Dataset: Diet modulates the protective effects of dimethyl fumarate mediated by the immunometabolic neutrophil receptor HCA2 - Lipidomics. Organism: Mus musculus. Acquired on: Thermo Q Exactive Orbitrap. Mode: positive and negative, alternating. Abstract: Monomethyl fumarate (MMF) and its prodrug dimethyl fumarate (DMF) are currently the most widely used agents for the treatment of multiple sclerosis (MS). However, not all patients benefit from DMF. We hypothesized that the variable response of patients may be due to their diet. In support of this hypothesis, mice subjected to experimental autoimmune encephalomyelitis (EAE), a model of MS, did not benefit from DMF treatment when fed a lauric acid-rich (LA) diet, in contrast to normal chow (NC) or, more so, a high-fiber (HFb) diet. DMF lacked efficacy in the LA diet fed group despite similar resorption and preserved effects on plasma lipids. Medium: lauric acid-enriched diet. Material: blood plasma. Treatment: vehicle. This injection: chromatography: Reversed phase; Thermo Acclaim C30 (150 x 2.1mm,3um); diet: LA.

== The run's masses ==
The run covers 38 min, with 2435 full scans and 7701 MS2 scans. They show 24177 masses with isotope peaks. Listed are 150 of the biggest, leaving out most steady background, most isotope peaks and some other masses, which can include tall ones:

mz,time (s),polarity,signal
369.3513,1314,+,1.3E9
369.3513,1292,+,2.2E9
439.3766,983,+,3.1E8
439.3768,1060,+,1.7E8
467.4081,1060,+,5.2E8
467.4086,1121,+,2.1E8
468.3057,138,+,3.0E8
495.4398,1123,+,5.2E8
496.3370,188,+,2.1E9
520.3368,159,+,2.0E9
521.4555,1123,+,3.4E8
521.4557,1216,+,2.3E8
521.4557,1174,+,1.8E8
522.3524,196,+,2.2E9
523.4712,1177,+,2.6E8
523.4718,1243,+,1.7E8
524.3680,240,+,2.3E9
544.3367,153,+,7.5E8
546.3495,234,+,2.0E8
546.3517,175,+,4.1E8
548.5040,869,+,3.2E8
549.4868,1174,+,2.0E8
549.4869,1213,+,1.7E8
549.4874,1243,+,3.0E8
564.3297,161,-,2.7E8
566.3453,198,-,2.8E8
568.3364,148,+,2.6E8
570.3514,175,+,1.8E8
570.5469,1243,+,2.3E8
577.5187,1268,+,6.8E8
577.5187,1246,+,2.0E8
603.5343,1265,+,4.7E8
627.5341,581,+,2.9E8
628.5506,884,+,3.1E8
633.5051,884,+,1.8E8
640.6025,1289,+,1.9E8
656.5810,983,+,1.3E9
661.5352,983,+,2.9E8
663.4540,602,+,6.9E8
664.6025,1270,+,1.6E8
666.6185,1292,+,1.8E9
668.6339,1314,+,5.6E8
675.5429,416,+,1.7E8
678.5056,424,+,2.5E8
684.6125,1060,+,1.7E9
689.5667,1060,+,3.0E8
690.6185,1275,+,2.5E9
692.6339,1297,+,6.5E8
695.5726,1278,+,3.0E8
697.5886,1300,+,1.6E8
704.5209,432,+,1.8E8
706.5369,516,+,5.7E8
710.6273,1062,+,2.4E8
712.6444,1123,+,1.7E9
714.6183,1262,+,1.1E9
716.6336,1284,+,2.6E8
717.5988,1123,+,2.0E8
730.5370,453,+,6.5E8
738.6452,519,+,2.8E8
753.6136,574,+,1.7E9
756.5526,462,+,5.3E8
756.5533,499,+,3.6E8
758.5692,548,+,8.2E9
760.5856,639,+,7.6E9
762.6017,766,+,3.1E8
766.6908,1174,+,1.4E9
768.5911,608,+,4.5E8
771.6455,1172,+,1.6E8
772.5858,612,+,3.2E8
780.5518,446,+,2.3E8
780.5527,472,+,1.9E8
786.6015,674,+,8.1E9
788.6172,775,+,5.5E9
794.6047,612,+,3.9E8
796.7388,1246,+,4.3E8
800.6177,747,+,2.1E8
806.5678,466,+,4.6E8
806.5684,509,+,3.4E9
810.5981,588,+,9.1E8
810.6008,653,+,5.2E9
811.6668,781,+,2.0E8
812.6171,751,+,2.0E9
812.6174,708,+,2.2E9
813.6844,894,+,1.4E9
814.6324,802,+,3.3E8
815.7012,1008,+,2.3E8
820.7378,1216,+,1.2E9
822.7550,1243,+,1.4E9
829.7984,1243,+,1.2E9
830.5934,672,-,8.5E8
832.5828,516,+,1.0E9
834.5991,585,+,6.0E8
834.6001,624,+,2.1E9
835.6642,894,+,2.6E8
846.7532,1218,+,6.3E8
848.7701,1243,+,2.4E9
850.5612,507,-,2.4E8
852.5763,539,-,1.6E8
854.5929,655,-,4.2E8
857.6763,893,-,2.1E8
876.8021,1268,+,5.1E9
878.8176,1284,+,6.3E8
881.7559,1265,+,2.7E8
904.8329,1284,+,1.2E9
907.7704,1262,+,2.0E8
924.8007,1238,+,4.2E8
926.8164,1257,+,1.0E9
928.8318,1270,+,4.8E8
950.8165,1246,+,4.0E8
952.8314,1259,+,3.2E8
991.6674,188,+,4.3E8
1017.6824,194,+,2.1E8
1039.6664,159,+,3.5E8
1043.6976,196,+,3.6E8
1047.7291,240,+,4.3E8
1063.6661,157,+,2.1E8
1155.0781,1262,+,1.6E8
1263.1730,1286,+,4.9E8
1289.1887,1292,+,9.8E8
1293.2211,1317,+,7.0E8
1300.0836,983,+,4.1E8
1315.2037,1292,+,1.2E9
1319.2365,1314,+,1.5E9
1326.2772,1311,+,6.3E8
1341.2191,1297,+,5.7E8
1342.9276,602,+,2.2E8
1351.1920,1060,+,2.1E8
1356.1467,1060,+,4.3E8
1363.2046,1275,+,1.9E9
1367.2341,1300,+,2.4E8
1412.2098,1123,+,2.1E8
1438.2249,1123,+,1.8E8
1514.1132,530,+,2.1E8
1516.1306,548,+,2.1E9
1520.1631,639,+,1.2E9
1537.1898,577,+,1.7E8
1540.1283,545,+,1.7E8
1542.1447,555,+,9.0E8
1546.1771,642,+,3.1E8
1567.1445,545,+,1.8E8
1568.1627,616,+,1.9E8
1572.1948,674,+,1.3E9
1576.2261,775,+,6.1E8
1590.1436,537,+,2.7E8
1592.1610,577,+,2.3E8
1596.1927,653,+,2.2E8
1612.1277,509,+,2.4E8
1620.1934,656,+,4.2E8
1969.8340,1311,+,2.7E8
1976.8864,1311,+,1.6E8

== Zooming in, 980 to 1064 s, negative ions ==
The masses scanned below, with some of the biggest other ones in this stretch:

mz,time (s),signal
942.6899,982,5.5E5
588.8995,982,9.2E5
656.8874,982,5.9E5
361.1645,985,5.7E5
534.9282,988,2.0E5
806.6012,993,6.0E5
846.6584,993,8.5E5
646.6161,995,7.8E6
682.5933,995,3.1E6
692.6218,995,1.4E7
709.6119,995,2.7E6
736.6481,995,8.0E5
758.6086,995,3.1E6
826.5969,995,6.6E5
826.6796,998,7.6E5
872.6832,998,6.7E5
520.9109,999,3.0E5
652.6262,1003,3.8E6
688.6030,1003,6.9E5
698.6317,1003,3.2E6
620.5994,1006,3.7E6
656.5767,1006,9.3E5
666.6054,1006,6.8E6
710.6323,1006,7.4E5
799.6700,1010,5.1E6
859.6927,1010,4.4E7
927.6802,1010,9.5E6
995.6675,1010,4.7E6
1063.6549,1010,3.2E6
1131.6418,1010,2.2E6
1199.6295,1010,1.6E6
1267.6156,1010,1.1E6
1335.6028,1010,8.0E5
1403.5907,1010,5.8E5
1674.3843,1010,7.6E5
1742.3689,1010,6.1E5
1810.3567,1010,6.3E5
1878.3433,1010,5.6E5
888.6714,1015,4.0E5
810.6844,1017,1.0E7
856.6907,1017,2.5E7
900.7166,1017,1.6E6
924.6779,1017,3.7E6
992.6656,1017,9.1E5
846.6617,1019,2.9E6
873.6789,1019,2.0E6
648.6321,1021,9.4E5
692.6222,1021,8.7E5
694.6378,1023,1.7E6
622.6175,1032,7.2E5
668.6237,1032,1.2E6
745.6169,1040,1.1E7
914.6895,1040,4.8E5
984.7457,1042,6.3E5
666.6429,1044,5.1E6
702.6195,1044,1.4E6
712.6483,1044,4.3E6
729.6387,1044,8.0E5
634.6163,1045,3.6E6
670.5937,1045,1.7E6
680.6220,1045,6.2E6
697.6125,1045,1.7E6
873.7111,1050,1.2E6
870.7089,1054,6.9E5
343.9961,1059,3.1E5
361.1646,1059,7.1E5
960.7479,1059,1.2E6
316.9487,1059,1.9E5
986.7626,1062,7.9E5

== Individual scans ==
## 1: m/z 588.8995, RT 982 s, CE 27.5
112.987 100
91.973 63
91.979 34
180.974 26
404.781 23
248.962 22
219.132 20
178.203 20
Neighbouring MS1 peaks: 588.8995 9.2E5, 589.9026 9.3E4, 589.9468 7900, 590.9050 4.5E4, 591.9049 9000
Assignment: Likely inorganic or metal-containing ion.

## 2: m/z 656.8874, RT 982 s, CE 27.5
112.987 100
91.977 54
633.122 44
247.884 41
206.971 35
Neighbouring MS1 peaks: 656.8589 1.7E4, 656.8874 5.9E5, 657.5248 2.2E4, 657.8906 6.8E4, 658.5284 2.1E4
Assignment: Likely inorganic or metal-containing ion.

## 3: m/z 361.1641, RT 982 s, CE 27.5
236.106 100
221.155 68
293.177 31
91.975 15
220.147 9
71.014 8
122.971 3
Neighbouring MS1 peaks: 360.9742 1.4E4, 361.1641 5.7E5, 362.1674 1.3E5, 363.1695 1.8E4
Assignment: Formula candidates: C20H25O6-, score 0.84. If right, neutral C20H26O6, [M-H]-. Assuming C20H25O6-: fragment formulas: 221.155 C14H21O2-, 71.014 C3H3O2-. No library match.

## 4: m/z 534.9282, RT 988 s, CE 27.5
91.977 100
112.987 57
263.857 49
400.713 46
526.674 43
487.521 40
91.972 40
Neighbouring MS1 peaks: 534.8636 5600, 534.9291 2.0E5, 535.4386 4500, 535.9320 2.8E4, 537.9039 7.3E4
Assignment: Likely inorganic or metal-containing ion.

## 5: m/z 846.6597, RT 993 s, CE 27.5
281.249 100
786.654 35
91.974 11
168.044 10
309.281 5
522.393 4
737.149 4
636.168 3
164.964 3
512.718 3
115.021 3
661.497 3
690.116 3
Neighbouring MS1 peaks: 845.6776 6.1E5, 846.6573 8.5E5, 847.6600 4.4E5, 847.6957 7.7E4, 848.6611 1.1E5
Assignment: A weak lead: PC O-38:1, C46H92NO7P, [M+HCOO]-.
Fragment ions:
  m/z 168.044 C4H11NO4P-
  m/z 281.249 C18H33O2-
  m/z 309.281 C20H37O2-
  m/z 522.393 C27H57NO6P-

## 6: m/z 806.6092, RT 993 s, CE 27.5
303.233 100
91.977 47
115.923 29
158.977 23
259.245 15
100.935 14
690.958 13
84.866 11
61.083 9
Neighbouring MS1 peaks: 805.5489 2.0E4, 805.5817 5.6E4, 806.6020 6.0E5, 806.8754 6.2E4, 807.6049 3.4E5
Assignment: Tentative composition C47H85NO7P-. A better scan would help confirm this. Some main peaks are unassigned, so the spectrum may be mixed.

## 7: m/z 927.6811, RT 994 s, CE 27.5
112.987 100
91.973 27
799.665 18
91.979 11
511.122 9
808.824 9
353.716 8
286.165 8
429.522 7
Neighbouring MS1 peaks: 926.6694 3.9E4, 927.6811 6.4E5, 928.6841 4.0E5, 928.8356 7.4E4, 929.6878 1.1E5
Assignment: Tentative composition C49H97N2NaO10P-. Another ion of the same compound would help confirm this.

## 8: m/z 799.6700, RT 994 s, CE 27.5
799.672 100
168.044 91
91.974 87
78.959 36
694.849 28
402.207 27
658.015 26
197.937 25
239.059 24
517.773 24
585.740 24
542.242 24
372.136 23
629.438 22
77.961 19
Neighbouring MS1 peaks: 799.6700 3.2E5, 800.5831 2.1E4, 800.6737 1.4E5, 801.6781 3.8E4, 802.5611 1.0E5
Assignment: Tentative composition C46H92N2O6P-. A better scan would help confirm this.

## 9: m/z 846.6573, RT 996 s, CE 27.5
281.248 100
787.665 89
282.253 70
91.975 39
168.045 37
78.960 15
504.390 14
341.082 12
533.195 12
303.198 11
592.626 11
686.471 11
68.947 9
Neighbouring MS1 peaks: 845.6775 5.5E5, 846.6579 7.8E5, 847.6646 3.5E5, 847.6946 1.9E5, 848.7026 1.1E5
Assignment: A weak lead: PC O-38:1, C46H92NO7P, [M+HCOO]-. A better scan would help confirm this.
Fragment ions:
  m/z 78.960 O3P-
  m/z 281.248 C18H33O2-
  m/z 303.198 C19H27O3-

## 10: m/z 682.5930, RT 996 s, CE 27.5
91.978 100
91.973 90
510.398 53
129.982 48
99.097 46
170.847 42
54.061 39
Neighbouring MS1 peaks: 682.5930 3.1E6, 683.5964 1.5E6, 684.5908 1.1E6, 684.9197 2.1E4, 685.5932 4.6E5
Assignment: Likely inorganic or metal-containing ion.

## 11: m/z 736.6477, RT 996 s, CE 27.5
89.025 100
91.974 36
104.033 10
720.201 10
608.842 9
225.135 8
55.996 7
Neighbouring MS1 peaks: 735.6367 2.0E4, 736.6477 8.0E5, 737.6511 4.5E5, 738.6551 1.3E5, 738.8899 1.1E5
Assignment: Tentative composition C45H86NO6-. Another ion of the same compound would help confirm this.
Fragment ions:
  m/z 89.025 C3H5O3-
  m/z 225.135 C9H21O6-

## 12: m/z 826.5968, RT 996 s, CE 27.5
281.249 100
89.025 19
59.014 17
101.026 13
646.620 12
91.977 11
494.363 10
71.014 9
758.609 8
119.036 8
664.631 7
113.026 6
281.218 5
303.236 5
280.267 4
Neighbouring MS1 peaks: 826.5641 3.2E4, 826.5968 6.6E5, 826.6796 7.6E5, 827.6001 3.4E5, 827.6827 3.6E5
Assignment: By mass alone: 113.026 C5H5O3-, 89.025 C3H5O3-, 71.014 C3H3O2-, 59.014 C2H3O2-. Formula: undetermined. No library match. The spectrum may be mixed.

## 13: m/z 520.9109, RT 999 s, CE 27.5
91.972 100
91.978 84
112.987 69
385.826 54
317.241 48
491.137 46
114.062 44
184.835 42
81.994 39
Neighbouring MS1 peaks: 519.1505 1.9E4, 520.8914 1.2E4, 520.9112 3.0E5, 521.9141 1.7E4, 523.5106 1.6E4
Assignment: Likely inorganic or metal-containing ion.

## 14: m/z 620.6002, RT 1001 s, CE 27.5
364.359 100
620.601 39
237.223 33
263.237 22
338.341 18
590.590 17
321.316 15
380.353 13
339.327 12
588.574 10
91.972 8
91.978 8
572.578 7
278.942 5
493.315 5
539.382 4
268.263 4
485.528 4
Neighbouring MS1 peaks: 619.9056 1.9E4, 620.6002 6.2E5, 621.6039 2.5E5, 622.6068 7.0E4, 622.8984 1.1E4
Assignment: [M-H]- of C40H79NO3. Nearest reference: Cer 40:1;O2; the fit is partial. Sum composition; the individual chains are not resolved. (ceramide).
Fragment ions:
  m/z 237.223 C16H29O-
  m/z 263.237 C18H31O-
  m/z 321.316 C22H41O-
  m/z 338.341 C22H44NO-
  m/z 339.327 C22H43O2-
  m/z 364.359 C24H46NO-
  m/z 380.353 C24H46NO2-
  m/z 572.578 C39H74NO- loss of CH4O2
  m/z 588.574 C39H74NO2- loss of CH4O
  m/z 590.590 C39H76NO2- loss of CH2O
  m/z 620.601 C40H78NO3- precursor

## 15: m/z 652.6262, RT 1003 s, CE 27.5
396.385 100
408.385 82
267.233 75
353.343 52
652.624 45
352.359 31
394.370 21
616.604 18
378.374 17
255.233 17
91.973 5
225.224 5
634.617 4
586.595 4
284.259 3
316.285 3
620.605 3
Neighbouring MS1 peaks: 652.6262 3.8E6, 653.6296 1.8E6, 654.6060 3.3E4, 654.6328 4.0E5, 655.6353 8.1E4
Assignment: The ion is C41H82NO4-. Class: Sphingolipids.
Fragment ions:
  m/z 225.224 C15H29O-
  m/z 255.233 C16H31O2-
  m/z 267.233 C17H31O2-
  m/z 352.359 C23H46NO-
  m/z 353.343 C23H45O2-
  m/z 378.374 C25H48NO-
  m/z 394.370 C25H48NO2-
  m/z 396.385 C25H50NO2-
  m/z 408.385 C26H50NO2-
  m/z 586.595 C40H76NO-
  m/z 616.604 C41H78NO2- loss of 2 H2O
  m/z 634.617 C41H80NO3- loss of H2O
  m/z 652.624 C41H82NO4- precursor

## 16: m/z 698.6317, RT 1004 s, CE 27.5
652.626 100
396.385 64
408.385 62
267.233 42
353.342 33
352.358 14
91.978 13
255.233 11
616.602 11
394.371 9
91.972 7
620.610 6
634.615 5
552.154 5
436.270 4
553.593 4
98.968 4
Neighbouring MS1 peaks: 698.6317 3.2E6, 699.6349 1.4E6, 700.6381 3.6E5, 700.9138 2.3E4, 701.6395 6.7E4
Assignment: Elutes with scan 15, and the two masses fit one molecule, C41H83NO4, as [M-H]- there and [M+HCOO]- here. The ion is then C42H84NO6-.
Fragment ions:
  m/z 255.233 C16H31O2-
  m/z 267.233 C17H31O2-
  m/z 352.358 C23H46NO-
  m/z 353.342 C23H45O2-
  m/z 394.371 C25H48NO2-
  m/z 396.385 C25H50NO2-
  m/z 408.385 C26H50NO2-
  m/z 616.602 C41H78NO2-
  m/z 634.615 C41H80NO3- loss of CH2O2 + H2O
  m/z 652.626 C41H82NO4- loss of CH2O2

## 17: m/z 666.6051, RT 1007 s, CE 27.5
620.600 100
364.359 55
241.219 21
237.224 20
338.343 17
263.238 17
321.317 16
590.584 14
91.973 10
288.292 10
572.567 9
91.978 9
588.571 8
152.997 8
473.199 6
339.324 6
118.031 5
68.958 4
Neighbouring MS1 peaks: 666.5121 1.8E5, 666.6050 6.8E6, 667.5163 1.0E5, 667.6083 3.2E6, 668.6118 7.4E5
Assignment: Comes out with scan 14, and together they fit one molecule, C40H79NO3, as [M-H]- there and [M+HCOO]- here. The ion is then C41H80NO5-.
Fragment ions:
  m/z 118.031 C7H4NO-
  m/z 237.224 C16H29O-
  m/z 241.219 C15H29O2-
  m/z 263.238 C18H31O-
  m/z 288.292 C17H38NO2-
  m/z 321.317 C22H41O-
  m/z 338.343 C22H44NO-
  m/z 364.359 C24H46NO-
  m/z 572.567 C35H74NO4- loss of C6H6O
  m/z 588.571 C39H74NO2- loss of C2H6O3
  m/z 620.600 C40H78NO3- loss of CH2O2

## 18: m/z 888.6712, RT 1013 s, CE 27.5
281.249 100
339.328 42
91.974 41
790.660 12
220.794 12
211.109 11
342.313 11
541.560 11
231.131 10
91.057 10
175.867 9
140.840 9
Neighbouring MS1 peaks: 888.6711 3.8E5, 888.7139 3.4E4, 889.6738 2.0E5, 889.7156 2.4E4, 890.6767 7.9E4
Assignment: C49H95NO10P-; most likely C48H94NO8P as [M+HCOO]-. No structure assigned. Class: Glycerophospholipids.
Fragment ions:
  m/z 281.249 C18H33O2-
  m/z 339.328 C22H43O2-
  m/z 541.560 C35H73O3-
  m/z 790.660 C48H88NO7-

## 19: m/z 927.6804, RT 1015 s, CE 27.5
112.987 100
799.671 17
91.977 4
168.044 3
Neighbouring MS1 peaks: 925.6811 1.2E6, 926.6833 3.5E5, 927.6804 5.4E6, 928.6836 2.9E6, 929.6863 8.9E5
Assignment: The ion is C49H97N2NaO10P-. Another ion of the same compound would help confirm this.

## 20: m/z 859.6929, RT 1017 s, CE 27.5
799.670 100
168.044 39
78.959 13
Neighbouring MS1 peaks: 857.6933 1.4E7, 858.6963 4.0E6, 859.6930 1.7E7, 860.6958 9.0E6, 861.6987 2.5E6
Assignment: sphingomyelin; SM 42:1;O2; C47H95N2O6P; [M+HCOO]-.
Fragment ions:
  m/z 78.959 O3P-
  m/z 168.044 C4H11NO4P-
  m/z 799.670 C46H92N2O6P- loss of C2H4O2

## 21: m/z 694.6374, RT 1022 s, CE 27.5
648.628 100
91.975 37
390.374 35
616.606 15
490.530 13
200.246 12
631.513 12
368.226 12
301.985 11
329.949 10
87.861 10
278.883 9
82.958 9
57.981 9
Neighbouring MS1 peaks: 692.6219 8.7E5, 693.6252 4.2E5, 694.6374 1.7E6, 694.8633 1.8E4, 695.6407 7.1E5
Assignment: The ion is C43H84NO5-. Class: Sphingolipids.
Fragment ions:
  m/z 390.374 C26H48NO-
  m/z 616.606 C41H78NO2- loss of C2H6O3
  m/z 648.628 C42H82NO3- loss of CH2O2

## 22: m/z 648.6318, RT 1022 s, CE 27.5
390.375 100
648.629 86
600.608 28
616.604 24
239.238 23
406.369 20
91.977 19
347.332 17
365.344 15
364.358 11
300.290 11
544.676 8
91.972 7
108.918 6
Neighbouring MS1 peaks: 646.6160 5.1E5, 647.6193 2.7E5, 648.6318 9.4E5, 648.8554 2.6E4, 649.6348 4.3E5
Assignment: The ion is C42H82NO3-. Class: Sphingolipids.
Fragment ions:
  m/z 239.238 C16H31O-
  m/z 300.290 C18H38NO2-
  m/z 347.332 C24H43O-
  m/z 364.358 C24H46NO-
  m/z 365.344 C24H45O2-
  m/z 390.375 C26H48NO-
  m/z 406.369 C26H48NO2-
  m/z 600.608 C41H78NO- loss of CH4O2
  m/z 616.604 C41H78NO2- loss of CH4O
  m/z 648.629 C42H82NO3- precursor

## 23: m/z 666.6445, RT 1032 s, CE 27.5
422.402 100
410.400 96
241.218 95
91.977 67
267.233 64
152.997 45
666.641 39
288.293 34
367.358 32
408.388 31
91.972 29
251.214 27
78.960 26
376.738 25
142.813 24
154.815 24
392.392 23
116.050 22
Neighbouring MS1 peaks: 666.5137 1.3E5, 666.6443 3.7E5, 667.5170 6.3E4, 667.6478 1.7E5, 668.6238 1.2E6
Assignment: Formula candidates: C42H84NO4-, score 0.53. Assuming C42H84NO4-: fragment formulas: 422.402 C27H52NO2-, 410.400 C26H52NO2-, 408.388 C26H50NO2-, 392.392 C26H50NO-, 367.358 C24H47O2-, 288.293 C17H38NO2-, 267.233 C17H31O2-, 241.218 C15H29O2-, 116.050 C8H6N-. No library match.

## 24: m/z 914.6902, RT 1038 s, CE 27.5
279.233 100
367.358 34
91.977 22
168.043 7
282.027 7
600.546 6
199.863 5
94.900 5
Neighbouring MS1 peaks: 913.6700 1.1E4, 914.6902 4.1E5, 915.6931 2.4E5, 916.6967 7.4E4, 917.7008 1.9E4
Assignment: C51H97NO10P-; most likely C50H96NO8P as [M+HCOO]-. No structure assigned. Class: Glycerophospholipids.
Fragment ions:
  m/z 168.043 C4H11NO4P-
  m/z 279.233 C18H31O2-
  m/z 367.358 C24H47O2-
  m/z 600.546 C36H75NO3P-

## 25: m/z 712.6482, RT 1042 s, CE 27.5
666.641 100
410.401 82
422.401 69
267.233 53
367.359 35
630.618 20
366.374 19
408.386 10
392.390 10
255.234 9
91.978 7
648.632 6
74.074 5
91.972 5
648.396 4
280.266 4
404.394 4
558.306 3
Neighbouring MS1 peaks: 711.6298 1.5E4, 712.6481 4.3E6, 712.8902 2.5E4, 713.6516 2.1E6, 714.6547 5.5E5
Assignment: The ion is C43H86NO6-. Class: Sphingolipids.
Fragment ions:
  m/z 255.234 C16H31O2-
  m/z 267.233 C17H31O2-
  m/z 366.374 C24H48NO-
  m/z 367.359 C24H47O2-
  m/z 392.390 C26H50NO-
  m/z 408.386 C26H50NO2-
  m/z 410.401 C26H52NO2-
  m/z 422.401 C27H52NO2-
  m/z 630.618 C42H80NO2-
  m/z 648.632 C42H82NO3- loss of CH2O2 + H2O
  m/z 666.641 C42H84NO4- loss of CH2O2

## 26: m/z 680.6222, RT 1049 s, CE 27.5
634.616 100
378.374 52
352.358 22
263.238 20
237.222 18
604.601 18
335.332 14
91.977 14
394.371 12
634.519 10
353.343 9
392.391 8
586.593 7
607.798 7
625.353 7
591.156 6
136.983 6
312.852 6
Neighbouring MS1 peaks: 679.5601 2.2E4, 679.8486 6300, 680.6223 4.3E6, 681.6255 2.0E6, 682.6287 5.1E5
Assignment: The ion is C42H82NO5-. Class: Sphingolipids.
Fragment ions:
  m/z 237.222 C16H29O-
  m/z 263.238 C18H31O-
  m/z 335.332 C23H43O-
  m/z 352.358 C23H46NO-
  m/z 353.343 C23H45O2-
  m/z 378.374 C25H48NO-
  m/z 392.391 C26H50NO-
  m/z 394.371 C25H48NO2-
  m/z 586.593 C40H76NO- loss of C2H6O4
  m/z 604.601 C40H78NO2- loss of C2H4O3
  m/z 634.616 C41H80NO3- loss of CH2O2

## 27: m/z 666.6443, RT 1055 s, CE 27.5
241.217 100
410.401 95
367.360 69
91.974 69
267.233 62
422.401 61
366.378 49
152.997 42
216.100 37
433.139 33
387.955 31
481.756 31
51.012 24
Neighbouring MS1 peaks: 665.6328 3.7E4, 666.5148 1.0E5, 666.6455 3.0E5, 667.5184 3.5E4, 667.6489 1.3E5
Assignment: This mass peaks at the same time as that of scan 25, and the two masses fit one molecule, C42H85NO4, as [M+HCOO]- there and [M-H]- here. That would make the ion C42H84NO4-.
Fragment ions:
  m/z 241.217 C15H29O2-
  m/z 267.233 C17H31O2-
  m/z 366.378 C24H48NO-
  m/z 367.360 C24H47O2-
  m/z 410.401 C26H52NO2-
  m/z 422.401 C27H52NO2-

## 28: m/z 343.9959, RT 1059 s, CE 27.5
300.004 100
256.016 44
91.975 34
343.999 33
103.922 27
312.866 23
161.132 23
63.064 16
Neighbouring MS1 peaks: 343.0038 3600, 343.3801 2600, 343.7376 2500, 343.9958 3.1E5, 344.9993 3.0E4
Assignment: Formula candidates: C8H12NO10P2-, score 0.14. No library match.

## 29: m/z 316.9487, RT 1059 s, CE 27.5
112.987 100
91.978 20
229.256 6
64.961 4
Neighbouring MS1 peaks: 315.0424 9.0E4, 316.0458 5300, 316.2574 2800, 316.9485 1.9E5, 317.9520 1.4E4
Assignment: Likely inorganic or metal-containing ion.

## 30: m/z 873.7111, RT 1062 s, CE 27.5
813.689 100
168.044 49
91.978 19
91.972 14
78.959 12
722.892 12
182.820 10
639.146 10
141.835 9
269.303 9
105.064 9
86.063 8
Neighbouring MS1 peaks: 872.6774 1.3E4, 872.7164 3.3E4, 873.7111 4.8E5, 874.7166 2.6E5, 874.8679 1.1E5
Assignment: [M+HCOO]- of SM 43:1;O2, C48H97N2O6P (rule-based lipid annotation).
Fragment ions:
  m/z 78.959 O3P-
  m/z 86.063 C4H8NO-
  m/z 168.044 C4H11NO4P-
  m/z 813.689 C47H94N2O6P- loss of C2H4O2

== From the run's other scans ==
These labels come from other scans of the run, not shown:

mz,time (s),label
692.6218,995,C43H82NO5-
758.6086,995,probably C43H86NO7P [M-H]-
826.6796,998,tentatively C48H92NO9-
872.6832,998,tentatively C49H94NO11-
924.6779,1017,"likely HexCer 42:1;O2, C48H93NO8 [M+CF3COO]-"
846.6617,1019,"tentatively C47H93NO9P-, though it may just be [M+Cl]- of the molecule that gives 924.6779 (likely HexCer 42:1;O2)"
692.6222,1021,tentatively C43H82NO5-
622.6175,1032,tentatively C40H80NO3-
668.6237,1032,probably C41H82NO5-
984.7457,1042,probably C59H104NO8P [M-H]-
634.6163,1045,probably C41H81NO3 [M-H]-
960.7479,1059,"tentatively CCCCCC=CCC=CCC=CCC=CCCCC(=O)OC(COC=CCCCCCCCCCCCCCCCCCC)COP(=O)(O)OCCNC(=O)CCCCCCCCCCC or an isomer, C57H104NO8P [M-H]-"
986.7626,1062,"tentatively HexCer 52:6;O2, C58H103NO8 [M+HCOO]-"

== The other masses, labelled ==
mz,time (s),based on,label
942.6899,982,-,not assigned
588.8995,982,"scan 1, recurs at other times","probably an inorganic or metal-containing ion (perhaps background, or a peak's tail)"
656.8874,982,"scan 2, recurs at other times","probably an inorganic or metal-containing ion (perhaps background, or a peak's tail)"
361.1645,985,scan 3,not assigned
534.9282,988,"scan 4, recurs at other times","probably an inorganic or metal-containing ion (perhaps background, or a peak's tail)"
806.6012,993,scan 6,tentatively C47H85NO7P- (the spectrum may be mixed)
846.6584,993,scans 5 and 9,"tentatively PC O-38:1, C46H92NO7P [M+HCOO]-"
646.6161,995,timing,probably [M-H]- of the molecule that gives 692.6218 (C42H81NO3)
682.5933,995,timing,probably [M+Cl]- of the molecule that gives 692.6218 (C42H81NO3)
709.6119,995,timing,probably [M+NO3]- of the molecule that gives 692.6218 (C42H81NO3)
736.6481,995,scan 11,tentatively C45H86NO6-
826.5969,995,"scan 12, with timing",probably [M-H+HCOONa]- of the molecule that gives 758.6086 (C43H86NO7P)
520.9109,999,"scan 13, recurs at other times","probably an inorganic or metal-containing ion (perhaps background, or a peak's tail)"
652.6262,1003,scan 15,"C41H82NO4-, which with 698.6317 and 688.6030 fits [M-H]- of C41H83NO4"
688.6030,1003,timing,probably [M+Cl]- of the molecule that gives 652.6262 (C41H83NO4)
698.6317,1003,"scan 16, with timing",probably [M+HCOO]- of the molecule that gives 652.6262 (C41H83NO4)
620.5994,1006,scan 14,"tentatively Cer 40:1;O2 or an isomer, C40H79NO3 [M-H]-"
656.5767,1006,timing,probably [M+Cl]- of the molecule that gives 620.5994 (tentatively Cer 40:1;O2 or an isomer)
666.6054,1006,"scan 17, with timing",probably [M+HCOO]- of the molecule that gives 620.5994 (tentatively Cer 40:1;O2 or an isomer)
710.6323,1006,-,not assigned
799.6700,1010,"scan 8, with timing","C46H92N2O6P-, probably an in-source fragment of the molecule that gives 859.6927 (SM 42:1;O2)"
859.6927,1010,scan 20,"SM 42:1;O2, C47H95N2O6P [M+HCOO]-"
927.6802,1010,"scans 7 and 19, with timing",probably [M+HCOO+HCOONa]- of the molecule that gives 859.6927 (SM 42:1;O2)
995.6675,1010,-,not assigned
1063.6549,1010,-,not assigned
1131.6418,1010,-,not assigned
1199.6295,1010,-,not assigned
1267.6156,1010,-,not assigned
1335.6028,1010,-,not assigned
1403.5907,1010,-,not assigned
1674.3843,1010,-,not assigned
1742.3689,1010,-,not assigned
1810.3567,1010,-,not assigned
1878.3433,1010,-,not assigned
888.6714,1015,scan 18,probably C48H94NO8P [M+HCOO]-
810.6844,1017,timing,probably [M-H]- of the molecule that gives 924.6779 (likely HexCer 42:1;O2)
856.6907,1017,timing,probably [M+HCOO]- of the molecule that gives 924.6779 (likely HexCer 42:1;O2)
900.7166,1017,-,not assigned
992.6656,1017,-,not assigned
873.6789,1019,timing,probably [M+NO3]- of the molecule that gives 924.6779 (likely HexCer 42:1;O2)
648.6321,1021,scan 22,C42H82NO3-
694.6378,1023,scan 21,C43H84NO5-
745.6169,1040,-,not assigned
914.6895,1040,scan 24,probably C50H96NO8P [M+HCOO]-
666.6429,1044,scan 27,probably C42H85NO4 [M-H]-
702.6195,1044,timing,probably [M+Cl]- of the molecule that gives 666.6429 (C42H85NO4)
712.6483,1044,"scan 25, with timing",probably [M+HCOO]- of the molecule that gives 666.6429 (C42H85NO4)
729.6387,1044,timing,probably [M+NO3]- of the molecule that gives 666.6429 (C42H85NO4)
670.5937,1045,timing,probably [M+Cl]- of the molecule that gives 634.6163 (C41H81NO3)
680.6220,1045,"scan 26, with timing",probably [M+HCOO]- of the molecule that gives 634.6163 (C41H81NO3)
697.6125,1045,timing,probably [M+NO3]- of the molecule that gives 634.6163 (C41H81NO3)
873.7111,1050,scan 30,"SM 43:1;O2, C48H97N2O6P [M+HCOO]-"
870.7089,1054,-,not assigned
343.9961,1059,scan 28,not assigned
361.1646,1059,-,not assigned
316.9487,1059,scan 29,probably an inorganic or metal-containing ion

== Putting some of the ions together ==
- At 995 s, 2 masses probably come from one molecule, C43H86NO7P: 758.6086 [M-H]- and 826.5969 [M-H+HCOONa]-.
- At 995 s, 4 masses probably come from one molecule, C42H81NO3: 692.6218 [M+HCOO]-, 646.6161 [M-H]-, 682.5933 [M+Cl]- and 709.6119 [M+NO3]-.
- At 1003 s, 3 masses probably come from one molecule, C41H83NO4: 652.6262 [M-H]-, 698.6317 [M+HCOO]- and 688.6030 [M+Cl]-.
- At 1006 s, 3 masses probably come from one molecule, tentatively Cer 40:1;O2 or an isomer (C40H79NO3): 620.5994 [M-H]-, 666.6054 [M+HCOO]- and 656.5767 [M+Cl]-.
- At 1010 s, 3 masses probably come from one molecule, SM 42:1;O2 (C47H95N2O6P): 859.6927 [M+HCOO]-, 927.6802 [M+HCOO+HCOONa]- and 799.6700 fragment.
- At 1017 s, 4 masses probably come from one molecule, likely HexCer 42:1;O2 (C48H93NO8): 924.6779 [M+CF3COO]-, 810.6844 [M-H]-, 856.6907 [M+HCOO]- and 873.6789 [M+NO3]-.
- At 1044 s, 4 masses probably come from one molecule, C42H85NO4: 666.6429 [M-H]-, 712.6483 [M+HCOO]-, 702.6195 [M+Cl]- and 729.6387 [M+NO3]-.
- At 1045 s, 4 masses probably come from one molecule, C41H81NO3: 634.6163 [M-H]-, 680.6220 [M+HCOO]-, 670.5937 [M+Cl]- and 697.6125 [M+NO3]-.